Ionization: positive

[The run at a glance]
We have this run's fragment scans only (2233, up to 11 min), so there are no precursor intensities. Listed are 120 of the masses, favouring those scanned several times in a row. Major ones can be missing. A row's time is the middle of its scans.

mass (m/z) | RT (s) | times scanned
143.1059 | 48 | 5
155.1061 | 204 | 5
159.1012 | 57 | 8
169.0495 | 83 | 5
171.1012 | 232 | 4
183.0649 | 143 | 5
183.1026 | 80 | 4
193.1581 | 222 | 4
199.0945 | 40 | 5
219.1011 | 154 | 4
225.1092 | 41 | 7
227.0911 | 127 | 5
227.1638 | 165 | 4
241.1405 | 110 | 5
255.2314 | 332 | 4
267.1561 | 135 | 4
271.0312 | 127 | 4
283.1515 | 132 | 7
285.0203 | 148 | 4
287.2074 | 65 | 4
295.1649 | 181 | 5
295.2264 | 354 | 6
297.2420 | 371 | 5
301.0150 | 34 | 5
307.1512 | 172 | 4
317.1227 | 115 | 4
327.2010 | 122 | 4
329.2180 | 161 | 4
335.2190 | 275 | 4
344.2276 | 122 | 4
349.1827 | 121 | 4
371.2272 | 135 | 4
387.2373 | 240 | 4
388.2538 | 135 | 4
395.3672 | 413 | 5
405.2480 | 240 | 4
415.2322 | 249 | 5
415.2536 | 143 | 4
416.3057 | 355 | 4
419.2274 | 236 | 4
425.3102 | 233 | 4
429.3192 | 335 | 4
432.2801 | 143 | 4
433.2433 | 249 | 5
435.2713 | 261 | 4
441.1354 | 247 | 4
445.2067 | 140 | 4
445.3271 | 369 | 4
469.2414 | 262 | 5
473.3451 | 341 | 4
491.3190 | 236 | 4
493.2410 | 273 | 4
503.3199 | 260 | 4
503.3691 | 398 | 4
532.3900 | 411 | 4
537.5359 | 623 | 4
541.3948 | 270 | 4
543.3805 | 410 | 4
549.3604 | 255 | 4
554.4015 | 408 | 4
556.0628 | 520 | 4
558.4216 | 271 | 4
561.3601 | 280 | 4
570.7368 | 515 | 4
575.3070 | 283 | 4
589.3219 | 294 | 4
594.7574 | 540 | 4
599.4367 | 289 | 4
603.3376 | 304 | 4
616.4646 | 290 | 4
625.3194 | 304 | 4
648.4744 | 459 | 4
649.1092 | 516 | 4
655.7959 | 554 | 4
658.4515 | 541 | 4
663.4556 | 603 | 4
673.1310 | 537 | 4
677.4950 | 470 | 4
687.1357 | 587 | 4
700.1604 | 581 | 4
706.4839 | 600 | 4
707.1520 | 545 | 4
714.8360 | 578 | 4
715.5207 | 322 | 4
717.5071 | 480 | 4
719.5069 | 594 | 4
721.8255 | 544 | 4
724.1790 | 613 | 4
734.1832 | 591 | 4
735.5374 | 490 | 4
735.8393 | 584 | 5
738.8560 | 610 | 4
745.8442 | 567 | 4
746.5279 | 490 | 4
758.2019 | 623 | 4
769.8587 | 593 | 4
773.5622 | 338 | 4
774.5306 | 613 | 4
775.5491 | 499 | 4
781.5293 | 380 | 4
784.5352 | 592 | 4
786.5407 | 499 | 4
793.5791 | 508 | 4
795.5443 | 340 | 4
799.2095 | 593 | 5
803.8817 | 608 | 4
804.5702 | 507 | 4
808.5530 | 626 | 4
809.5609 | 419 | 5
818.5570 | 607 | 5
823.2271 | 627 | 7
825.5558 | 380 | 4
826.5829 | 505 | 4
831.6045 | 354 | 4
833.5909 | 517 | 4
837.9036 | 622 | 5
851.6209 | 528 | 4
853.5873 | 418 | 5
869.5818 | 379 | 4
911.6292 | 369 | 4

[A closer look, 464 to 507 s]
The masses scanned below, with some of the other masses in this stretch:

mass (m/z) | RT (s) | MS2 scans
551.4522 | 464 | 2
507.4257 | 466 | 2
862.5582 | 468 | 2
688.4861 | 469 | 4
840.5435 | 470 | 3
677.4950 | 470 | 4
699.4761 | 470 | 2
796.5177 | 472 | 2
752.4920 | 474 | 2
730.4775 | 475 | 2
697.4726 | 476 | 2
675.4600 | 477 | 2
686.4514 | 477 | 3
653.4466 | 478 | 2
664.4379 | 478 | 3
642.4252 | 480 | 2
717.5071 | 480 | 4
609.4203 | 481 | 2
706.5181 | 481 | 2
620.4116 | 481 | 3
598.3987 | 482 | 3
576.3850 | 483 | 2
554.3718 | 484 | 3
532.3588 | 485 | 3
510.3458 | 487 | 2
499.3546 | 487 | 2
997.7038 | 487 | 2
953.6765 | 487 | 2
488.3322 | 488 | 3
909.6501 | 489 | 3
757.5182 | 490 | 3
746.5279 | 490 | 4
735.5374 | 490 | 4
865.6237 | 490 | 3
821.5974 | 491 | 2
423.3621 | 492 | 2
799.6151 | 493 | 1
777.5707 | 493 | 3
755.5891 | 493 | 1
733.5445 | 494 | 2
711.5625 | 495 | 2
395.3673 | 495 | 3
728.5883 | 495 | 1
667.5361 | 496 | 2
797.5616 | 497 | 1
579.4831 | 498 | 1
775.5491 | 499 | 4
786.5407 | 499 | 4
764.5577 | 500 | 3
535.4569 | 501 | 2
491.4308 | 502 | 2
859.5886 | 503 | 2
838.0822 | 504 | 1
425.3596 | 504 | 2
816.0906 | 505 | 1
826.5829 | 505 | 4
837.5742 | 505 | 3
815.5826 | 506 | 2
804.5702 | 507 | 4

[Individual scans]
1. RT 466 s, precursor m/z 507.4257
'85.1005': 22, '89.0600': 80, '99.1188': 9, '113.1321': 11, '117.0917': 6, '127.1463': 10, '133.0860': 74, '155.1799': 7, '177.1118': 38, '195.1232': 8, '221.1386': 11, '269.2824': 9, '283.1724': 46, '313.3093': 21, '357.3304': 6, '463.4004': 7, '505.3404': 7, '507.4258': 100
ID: Likely formula C28H58O7 ([M+H]+, ion C28H59O7+). Class: Organooxygen compounds.
Structure candidates for C28H58O7 [M+H]+, most likely first:
CCCCCCCCCCCCCCCCOCCOCCOCCOCCOCCOCCO 0.38
something else 0.62
Fragment ions:
85.1005 = C6H13+
113.1321 = C8H17+
155.1799 = C11H23+
269.2824 = C18H37O+
313.3093 = C20H41O2+ loss of C8H18O5
507.4258 = C28H59O7+ (precursor)

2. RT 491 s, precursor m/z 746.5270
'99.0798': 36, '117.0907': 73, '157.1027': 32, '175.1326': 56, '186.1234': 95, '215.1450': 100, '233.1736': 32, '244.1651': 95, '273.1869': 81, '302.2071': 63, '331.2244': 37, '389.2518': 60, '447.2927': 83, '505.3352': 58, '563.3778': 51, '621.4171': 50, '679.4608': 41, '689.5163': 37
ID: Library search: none. No formula scored well. By mass alone: 117.0907 C6H13O2+.

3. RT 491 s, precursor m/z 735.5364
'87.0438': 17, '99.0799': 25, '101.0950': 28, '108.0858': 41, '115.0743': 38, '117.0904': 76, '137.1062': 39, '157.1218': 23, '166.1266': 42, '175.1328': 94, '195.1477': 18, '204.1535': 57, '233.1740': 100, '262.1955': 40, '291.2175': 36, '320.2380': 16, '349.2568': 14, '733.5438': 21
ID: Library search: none. No formula scored well. By mass alone: 157.1218 C9H17O2+, 137.1062 C8H13N2+, 87.0438 C4H7O2+.

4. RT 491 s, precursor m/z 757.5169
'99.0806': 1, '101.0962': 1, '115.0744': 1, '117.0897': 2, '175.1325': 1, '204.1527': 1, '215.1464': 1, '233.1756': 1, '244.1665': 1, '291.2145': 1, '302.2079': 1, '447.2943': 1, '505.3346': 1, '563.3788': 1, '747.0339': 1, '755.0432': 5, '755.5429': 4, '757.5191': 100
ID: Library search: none. No formula scored well. By mass alone: 101.0962 C6H13O+, 99.0806 C6H11O+.

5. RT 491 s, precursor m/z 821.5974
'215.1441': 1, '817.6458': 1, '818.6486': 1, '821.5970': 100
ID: Ion formula probably C42H86NaO13+. This ion alone may not settle the call.

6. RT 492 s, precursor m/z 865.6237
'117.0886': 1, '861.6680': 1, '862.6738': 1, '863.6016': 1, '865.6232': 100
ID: Ion formula probably C44H90NaO14+. This ion alone may not settle the call.

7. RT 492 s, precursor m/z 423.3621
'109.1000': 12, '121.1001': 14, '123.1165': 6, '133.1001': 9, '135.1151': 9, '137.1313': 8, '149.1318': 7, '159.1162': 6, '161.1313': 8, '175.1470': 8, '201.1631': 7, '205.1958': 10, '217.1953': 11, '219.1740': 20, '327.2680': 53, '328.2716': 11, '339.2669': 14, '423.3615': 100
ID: Likely formula C30H46O ([M+H]+, ion C30H47O+).
Fragment ions:
109.1000 = C8H13+
121.1001 = C9H13+
123.1165 = C9H15+
133.1001 = C10H13+
137.1313 = C10H17+
149.1318 = C11H17+
159.1162 = C12H15+
161.1313 = C12H17+
175.1470 = C13H19+
201.1631 = C15H21+
217.1953 = C16H25+
219.1740 = C15H23O+
327.2680 = C23H35O+ loss of C7H12
339.2669 = C24H35O+ loss of C6H12
423.3615 = C30H47O+ (precursor)

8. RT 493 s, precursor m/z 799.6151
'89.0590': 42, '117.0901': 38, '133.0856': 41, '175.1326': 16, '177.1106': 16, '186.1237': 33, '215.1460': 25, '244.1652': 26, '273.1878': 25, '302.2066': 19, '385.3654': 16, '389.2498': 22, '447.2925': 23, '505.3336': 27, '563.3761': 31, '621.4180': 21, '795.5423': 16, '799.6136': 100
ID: Likely formula C42H86O13 ([M+H]+, ion C42H87O13+).

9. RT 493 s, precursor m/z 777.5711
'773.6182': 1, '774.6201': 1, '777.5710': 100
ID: Composition C40H82NaO12+; not identified further. This ion alone may not settle the call.

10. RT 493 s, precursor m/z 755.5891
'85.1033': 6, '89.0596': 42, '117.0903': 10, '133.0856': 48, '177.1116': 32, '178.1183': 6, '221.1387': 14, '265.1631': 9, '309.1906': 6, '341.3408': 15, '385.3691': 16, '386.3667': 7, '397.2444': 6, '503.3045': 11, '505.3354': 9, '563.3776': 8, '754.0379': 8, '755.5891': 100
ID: [M+H]+ of C40H82O12; a weak lead is CCCCCCCCCCCCCCCCCCOCCOCCOCCOCCOCCOCCOCCOCCOCCOCCOCCO or something close to it. Class: Organooxygen compounds.
Structure candidates for C40H82O12 [M+H]+, most likely first:
CCCCCCCCCCCCCCCCCCOCCOCCOCCOCCOCCOCCOCCOCCOCCOCCOCCO 0.38
something else 0.62
Fragment ions:
89.0596 = C4H9O2+
117.0903 = C6H13O2+
133.0856 = C6H13O3+
177.1116 = C8H17O4+
265.1631 = C12H25O6+
309.1906 = C14H29O7+
341.3408 = C22H45O2+
503.3045 = C22H47O12+
755.5891 = C40H83O12+ (precursor)

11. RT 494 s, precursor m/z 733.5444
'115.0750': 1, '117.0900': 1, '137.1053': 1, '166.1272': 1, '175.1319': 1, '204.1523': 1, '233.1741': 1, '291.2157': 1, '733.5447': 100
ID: [M+Na]+ of C38H78O11; a weak lead is CCCCCCCCCCCCCCCCCCOCCOCCOCCOCCOCCOCCOCCOCCOCCOCCO or something close to it. Class: Organooxygen compounds. This ion alone may not settle the call.
Fragment ions:
115.0750 = C6H11O2+
117.0900 = C6H13O2+
175.1319 = C9H19O3+
233.1741 = C12H25O4+
291.2157 = C15H31O5+
733.5447 = C38H78NaO11+ (precursor)

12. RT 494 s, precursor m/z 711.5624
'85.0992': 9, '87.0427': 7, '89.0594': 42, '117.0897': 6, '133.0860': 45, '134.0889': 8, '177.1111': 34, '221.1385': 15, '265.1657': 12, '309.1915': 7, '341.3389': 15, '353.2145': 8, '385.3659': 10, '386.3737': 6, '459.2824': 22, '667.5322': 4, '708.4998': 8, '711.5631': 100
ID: Appears at about the same time as scan 11, and together they fit one molecule, C38H78O11, as [M+Na]+ there and [M+H]+ here. That would make the ion C38H79O11+.
Structure candidates for C38H78O11 [M+H]+, most likely first:
CCCCCCCCCCCCCCCCCCOCCOCCOCCOCCOCCOCCOCCOCCOCCOCCO 0.44
something else 0.56
Fragment ions:
117.0897 = C6H13O2+
341.3389 = C22H45O2+
353.2145 = C16H33O8+
385.3659 = C24H49O3+
667.5322 = C36H75O10+ loss of C2H4O
711.5631 = C38H79O11+ (precursor)

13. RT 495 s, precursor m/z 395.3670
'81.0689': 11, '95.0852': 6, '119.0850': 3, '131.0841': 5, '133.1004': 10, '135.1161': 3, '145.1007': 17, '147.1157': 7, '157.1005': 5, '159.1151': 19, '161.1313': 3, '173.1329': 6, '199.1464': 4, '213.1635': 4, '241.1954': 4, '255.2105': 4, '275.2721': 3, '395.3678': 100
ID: Ion formula probably C29H47+. Class: Steroids and steroid derivatives.
Structure candidates, most likely first:
Ikshusterol, CCC(CCC(C)C1CCC2C3C(O)C=C4CC(O)CCC4(C)C3CCC12C)C(C)C as [M+H-2H2O]+ 0.19
Stigmast-4-ene-3,6-diol, CCC(CCC(C)C1CCC2C3CC(O)C4=CC(O)CCC4(C)C3CCC12C)C(C)C as [M+H-2H2O]+ 0.04
CCC(CCC(C)C1CCC2C3C=CC4=CC=CCC4(C)C3CCC12C)C(C)C as [M+H]+ 0.04
something else 0.73
Fragment ions:
81.0689 = C6H9+
95.0852 = C7H11+
119.0850 = C9H11+
133.1004 = C10H13+
135.1161 = C10H15+
145.1007 = C11H13+
147.1157 = C11H15+
157.1005 = C12H13+
161.1313 = C12H17+
213.1635 = C16H21+ loss of C13H26
255.2105 = C19H27+ loss of C10H20
275.2721 = C20H35+ loss of C9H12
395.3678 = C29H47+ (precursor)

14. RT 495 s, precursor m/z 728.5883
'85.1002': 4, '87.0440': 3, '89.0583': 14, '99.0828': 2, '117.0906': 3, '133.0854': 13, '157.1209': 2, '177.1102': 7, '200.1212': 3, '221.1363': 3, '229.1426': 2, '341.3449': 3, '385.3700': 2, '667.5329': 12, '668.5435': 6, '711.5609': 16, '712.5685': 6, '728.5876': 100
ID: Appears at about the same time as scan 11, and together they fit one molecule, C38H78O11, as [M+Na]+ there and [M+NH4]+ here. [M+NH4]+ of C38H78O11; a weak lead is CCCCCCCCCCCCCCCCCCOCCOCCOCCOCCOCCOCCOCCOCCOCCOCCO or something close to it. Class: Organooxygen compounds.
Structure candidates for C38H78O11 [M+NH4]+, most likely first:
CCCCCCCCCCCCCCCCCCOCCOCCOCCOCCOCCOCCOCCOCCOCCOCCO 0.38
something else 0.62
Fragment ions:
85.1002 = C6H13+
87.0440 = C4H7O2+
117.0906 = C6H13O2+
157.1209 = C9H17O2+
229.1426 = C12H21O4+
385.3700 = C27H47N+•
667.5329 = C36H75O10+ loss of C2H7NO
711.5609 = C38H79O11+ loss of NH3
728.5876 = C38H82NO11+ (precursor)

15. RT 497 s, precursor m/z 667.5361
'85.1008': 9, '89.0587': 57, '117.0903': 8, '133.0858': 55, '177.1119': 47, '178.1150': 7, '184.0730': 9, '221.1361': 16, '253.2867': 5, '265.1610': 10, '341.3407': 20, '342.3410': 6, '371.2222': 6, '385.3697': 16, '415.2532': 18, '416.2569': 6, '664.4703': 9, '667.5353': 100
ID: [M+H]+ of C36H74O10; a weak lead is CCCCCCCCCCCCCCCCCCOCCOCCOCCOCCOCCOCCOCCOCCOCCO or something close to it.
Structure candidates for C36H74O10 [M+H]+, most likely first:
CCCCCCCCCCCCCCCCCCOCCOCCOCCOCCOCCOCCOCCOCCOCCO 0.40
something else 0.60
Fragment ions:
85.1008 = C6H13+
117.0903 = C6H13O2+
341.3407 = C22H45O2+
415.2532 = C18H39O10+
667.5353 = C36H75O10+ (precursor)

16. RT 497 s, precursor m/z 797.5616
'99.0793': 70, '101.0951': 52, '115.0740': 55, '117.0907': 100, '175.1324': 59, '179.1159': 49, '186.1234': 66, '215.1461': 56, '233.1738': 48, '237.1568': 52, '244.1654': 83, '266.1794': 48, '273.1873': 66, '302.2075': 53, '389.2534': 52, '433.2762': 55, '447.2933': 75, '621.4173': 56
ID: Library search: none. No formula scored well. By mass alone: 117.0907 C6H13O2+.

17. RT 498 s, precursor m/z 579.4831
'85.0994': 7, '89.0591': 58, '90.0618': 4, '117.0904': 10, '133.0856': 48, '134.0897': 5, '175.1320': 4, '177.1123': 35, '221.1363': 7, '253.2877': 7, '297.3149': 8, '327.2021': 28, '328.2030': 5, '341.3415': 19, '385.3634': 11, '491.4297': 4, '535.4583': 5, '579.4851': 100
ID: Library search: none. Ranked ion formulas (unconfirmed): C32H67O8+ 0.41. By mass alone: 133.0856 C6H13O3+, 117.0904 C6H13O2+, 89.0591 C4H9O2+. Possible markers: 133.0856 (polyethylene glycol unit), 89.0591 (polyethylene glycol unit).

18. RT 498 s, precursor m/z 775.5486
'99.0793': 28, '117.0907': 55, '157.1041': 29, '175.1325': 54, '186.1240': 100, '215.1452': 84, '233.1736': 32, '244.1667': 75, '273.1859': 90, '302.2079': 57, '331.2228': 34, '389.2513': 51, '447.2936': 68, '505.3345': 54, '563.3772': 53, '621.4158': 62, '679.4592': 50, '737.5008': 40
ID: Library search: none. No formula scored well. By mass alone: 117.0907 C6H13O2+.

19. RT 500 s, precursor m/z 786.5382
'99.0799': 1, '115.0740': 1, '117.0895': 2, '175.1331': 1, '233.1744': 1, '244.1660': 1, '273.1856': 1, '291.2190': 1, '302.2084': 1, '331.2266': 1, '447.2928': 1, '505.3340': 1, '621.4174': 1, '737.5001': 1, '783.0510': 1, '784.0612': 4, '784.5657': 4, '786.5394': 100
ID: Ion formula probably C44H78NNaO7P+. This ion alone may not settle the call.

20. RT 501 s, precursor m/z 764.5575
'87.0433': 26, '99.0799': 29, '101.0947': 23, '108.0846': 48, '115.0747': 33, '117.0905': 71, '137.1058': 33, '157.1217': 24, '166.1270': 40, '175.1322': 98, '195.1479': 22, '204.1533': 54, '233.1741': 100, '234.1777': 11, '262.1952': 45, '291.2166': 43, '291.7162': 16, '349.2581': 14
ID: Ion formula probably C44H79NO7P+. This scan alone may not settle the call.
Fragment ions:
87.0433 = C4H7O2+
99.0799 = C6H11O+
115.0747 = C6H11O2+
117.0905 = C6H13O2+
157.1217 = C9H17O2+
175.1322 = C9H19O3+
233.1741 = C12H25O4+

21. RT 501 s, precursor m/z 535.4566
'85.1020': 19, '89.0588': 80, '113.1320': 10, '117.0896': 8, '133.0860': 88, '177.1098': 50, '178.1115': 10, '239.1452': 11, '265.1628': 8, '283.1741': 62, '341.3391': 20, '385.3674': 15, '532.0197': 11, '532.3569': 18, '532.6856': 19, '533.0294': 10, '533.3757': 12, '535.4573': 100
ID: Ion formula probably C30H63O7+.
Structure candidates for C30H62O7 [M+H]+, most likely first:
CCCCCCCCCCCCCCCCCCOCCOCCOCCOCCOCCOCCO 0.43
something else 0.57
Fragment ions:
113.1320 = C8H17+
265.1628 = C12H25O6+
283.1741 = C12H27O7+
341.3391 = C22H45O2+ loss of C8H18O5
385.3674 = C24H49O3+ loss of C6H14O4
535.4573 = C30H63O7+ (precursor)

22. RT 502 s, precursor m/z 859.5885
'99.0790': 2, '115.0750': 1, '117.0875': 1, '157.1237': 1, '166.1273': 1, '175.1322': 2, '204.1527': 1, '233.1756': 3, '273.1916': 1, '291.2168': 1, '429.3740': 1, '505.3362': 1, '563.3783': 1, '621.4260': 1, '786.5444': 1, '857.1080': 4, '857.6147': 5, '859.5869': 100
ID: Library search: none. No formula scored well. By mass alone: 115.0750 C6H11O2+.

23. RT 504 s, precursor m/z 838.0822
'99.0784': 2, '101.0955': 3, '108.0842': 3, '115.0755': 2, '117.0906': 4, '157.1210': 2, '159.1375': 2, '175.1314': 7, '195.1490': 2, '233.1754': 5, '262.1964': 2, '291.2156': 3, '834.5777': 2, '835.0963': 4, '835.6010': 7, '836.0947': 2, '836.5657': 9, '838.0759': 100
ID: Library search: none. No formula scored well. By mass alone: 159.1375 C9H19O2+, 117.0906 C6H13O2+, 115.0755 C6H11O2+.

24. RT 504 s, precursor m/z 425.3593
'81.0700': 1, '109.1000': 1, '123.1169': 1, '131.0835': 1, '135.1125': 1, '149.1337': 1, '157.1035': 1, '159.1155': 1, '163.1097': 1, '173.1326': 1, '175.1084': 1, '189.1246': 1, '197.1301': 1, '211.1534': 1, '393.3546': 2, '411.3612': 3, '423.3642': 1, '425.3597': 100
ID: Composition C24H50NaO4+; not identified further. This ion alone may not settle the call.

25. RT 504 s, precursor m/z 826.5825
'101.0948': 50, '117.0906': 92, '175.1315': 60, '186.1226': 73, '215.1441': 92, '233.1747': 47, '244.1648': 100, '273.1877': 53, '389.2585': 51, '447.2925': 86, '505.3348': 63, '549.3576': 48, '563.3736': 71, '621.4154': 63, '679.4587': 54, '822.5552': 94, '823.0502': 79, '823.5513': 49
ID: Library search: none. No formula scored well. By mass alone: 117.0906 C6H13O2+.

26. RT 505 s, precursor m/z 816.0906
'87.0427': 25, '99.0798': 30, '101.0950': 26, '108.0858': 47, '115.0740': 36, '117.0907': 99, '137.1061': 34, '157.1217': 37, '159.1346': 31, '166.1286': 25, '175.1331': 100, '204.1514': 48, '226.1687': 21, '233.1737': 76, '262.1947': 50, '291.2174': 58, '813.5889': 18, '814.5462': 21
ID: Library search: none. No formula scored well. By mass alone: 157.1217 C9H17O2+, 137.1061 C8H13N2+, 117.0907 C6H13O2+.

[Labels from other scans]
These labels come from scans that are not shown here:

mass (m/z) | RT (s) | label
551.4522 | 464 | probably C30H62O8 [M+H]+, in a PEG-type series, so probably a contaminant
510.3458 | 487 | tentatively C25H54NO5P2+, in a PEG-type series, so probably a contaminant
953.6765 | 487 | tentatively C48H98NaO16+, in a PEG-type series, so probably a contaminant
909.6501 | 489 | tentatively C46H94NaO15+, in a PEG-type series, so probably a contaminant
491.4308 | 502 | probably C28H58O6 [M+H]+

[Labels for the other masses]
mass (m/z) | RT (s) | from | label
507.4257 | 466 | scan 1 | probably C28H58O7 [M+H]+, in a PEG-type series, so probably a contaminant
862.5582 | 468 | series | probably an ethoxylated polymer, one of a series with steps of C2H4O
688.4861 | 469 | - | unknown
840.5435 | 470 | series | probably an ethoxylated polymer, one of a series with steps of C2H4O
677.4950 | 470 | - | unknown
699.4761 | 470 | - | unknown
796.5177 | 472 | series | probably an ethoxylated polymer, one of a series with steps of C2H4O
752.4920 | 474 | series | probably an ethoxylated polymer, one of a series with steps of C2H4O
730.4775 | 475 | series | probably an ethoxylated polymer, one of a series with steps of C2H4O
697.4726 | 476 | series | probably an ethoxylated polymer, one of a series with steps of C2H4O
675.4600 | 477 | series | probably an ethoxylated polymer, one of a series with steps of C2H4O
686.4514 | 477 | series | probably an ethoxylated polymer, one of a series with steps of C2H4O
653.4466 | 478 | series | probably an ethoxylated polymer, one of a series with steps of C2H4O
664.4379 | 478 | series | probably an ethoxylated polymer, one of a series with steps of C2H4O
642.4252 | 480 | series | probably an ethoxylated polymer, one of a series with steps of C2H4O
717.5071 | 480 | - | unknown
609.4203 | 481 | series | probably an ethoxylated polymer, one of a series with steps of C2H4O
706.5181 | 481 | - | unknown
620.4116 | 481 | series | probably an ethoxylated polymer, one of a series with steps of C2H4O
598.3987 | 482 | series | probably an ethoxylated polymer, one of a series with steps of C2H4O
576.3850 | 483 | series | probably an ethoxylated polymer, one of a series with steps of C2H4O
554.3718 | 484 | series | probably an ethoxylated polymer, one of a series with steps of C2H4O
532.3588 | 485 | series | probably an ethoxylated polymer, one of a series with steps of C2H4O
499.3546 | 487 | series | probably an ethoxylated polymer, one of a series with steps of C2H4O
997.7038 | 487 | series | probably an ethoxylated polymer, one of a series with steps of C2H4O
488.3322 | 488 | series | probably an ethoxylated polymer, one of a series with steps of C2H4O
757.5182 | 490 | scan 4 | unknown
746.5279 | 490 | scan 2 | unknown
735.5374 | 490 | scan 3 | unknown
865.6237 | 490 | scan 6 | tentatively C44H90NaO14+, in a PEG-type series, so probably a contaminant
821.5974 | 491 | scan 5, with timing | probably [M+Na]+ of the molecule that gives 799.6151 (C42H86O13)
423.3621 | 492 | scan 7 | probably C30H46O [M+H]+
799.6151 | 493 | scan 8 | probably C42H86O13 [M+H]+
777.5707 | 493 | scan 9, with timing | probably [M+Na]+ of the molecule that gives 755.5891 (C40H82O12), usually a lab contaminant
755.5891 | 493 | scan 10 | tentatively CCCCCCCCCCCCCCCCCCOCCOCCOCCOCCOCCOCCOCCOCCOCCOCCOCCO or an isomer, C40H82O12 [M+H]+, usually a lab contaminant
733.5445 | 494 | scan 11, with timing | probably [M+Na]+ of the molecule that gives 728.5883 (C38H78O11), usually a lab contaminant
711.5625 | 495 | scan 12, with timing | probably [M+H]+ of the molecule that gives 728.5883 (C38H78O11), usually a lab contaminant
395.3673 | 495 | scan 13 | tentatively C29H47+
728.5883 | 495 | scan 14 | tentatively CCCCCCCCCCCCCCCCCCOCCOCCOCCOCCOCCOCCOCCOCCOCCOCCO or an isomer, C38H78O11 [M+NH4]+, usually a lab contaminant
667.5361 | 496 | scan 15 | tentatively CCCCCCCCCCCCCCCCCCOCCOCCOCCOCCOCCOCCOCCOCCOCCO or an isomer, C36H74O10 [M+H]+, usually a lab contaminant
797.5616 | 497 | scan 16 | unknown
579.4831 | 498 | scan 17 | unknown
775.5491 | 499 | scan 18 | unknown
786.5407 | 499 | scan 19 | tentatively C44H78NNaO7P+
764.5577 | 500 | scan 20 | tentatively C44H79NO7P+
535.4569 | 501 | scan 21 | tentatively C30H63O7+
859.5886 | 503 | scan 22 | unknown
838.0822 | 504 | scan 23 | unknown
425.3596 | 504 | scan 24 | probably C24H50NaO4+
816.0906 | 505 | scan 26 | unknown
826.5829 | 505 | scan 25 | unknown
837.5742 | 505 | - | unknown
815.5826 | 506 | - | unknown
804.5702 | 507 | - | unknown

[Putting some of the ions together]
- At 493 s, 2 masses probably come from one molecule, C42H86O13: 799.6151 [M+H]+ and 821.5974 [M+Na]+.
- At 493 s, 2 masses probably come from one molecule, tentatively CCCCCCCCCCCCCCCCCCOCCOCCOCCOCCOCCOCCOCCOCCOCCOCCOCCO or an isomer (C40H82O12), usually a lab contaminant: 755.5891 [M+H]+ and 777.5707 [M+Na]+.
- At 495 s, 3 masses probably come from one molecule, tentatively CCCCCCCCCCCCCCCCCCOCCOCCOCCOCCOCCOCCOCCOCCOCCOCCO or an isomer (C38H78O11), usually a lab contaminant: 728.5883 [M+NH4]+, 711.5625 [M+H]+ and 733.5445 [M+Na]+.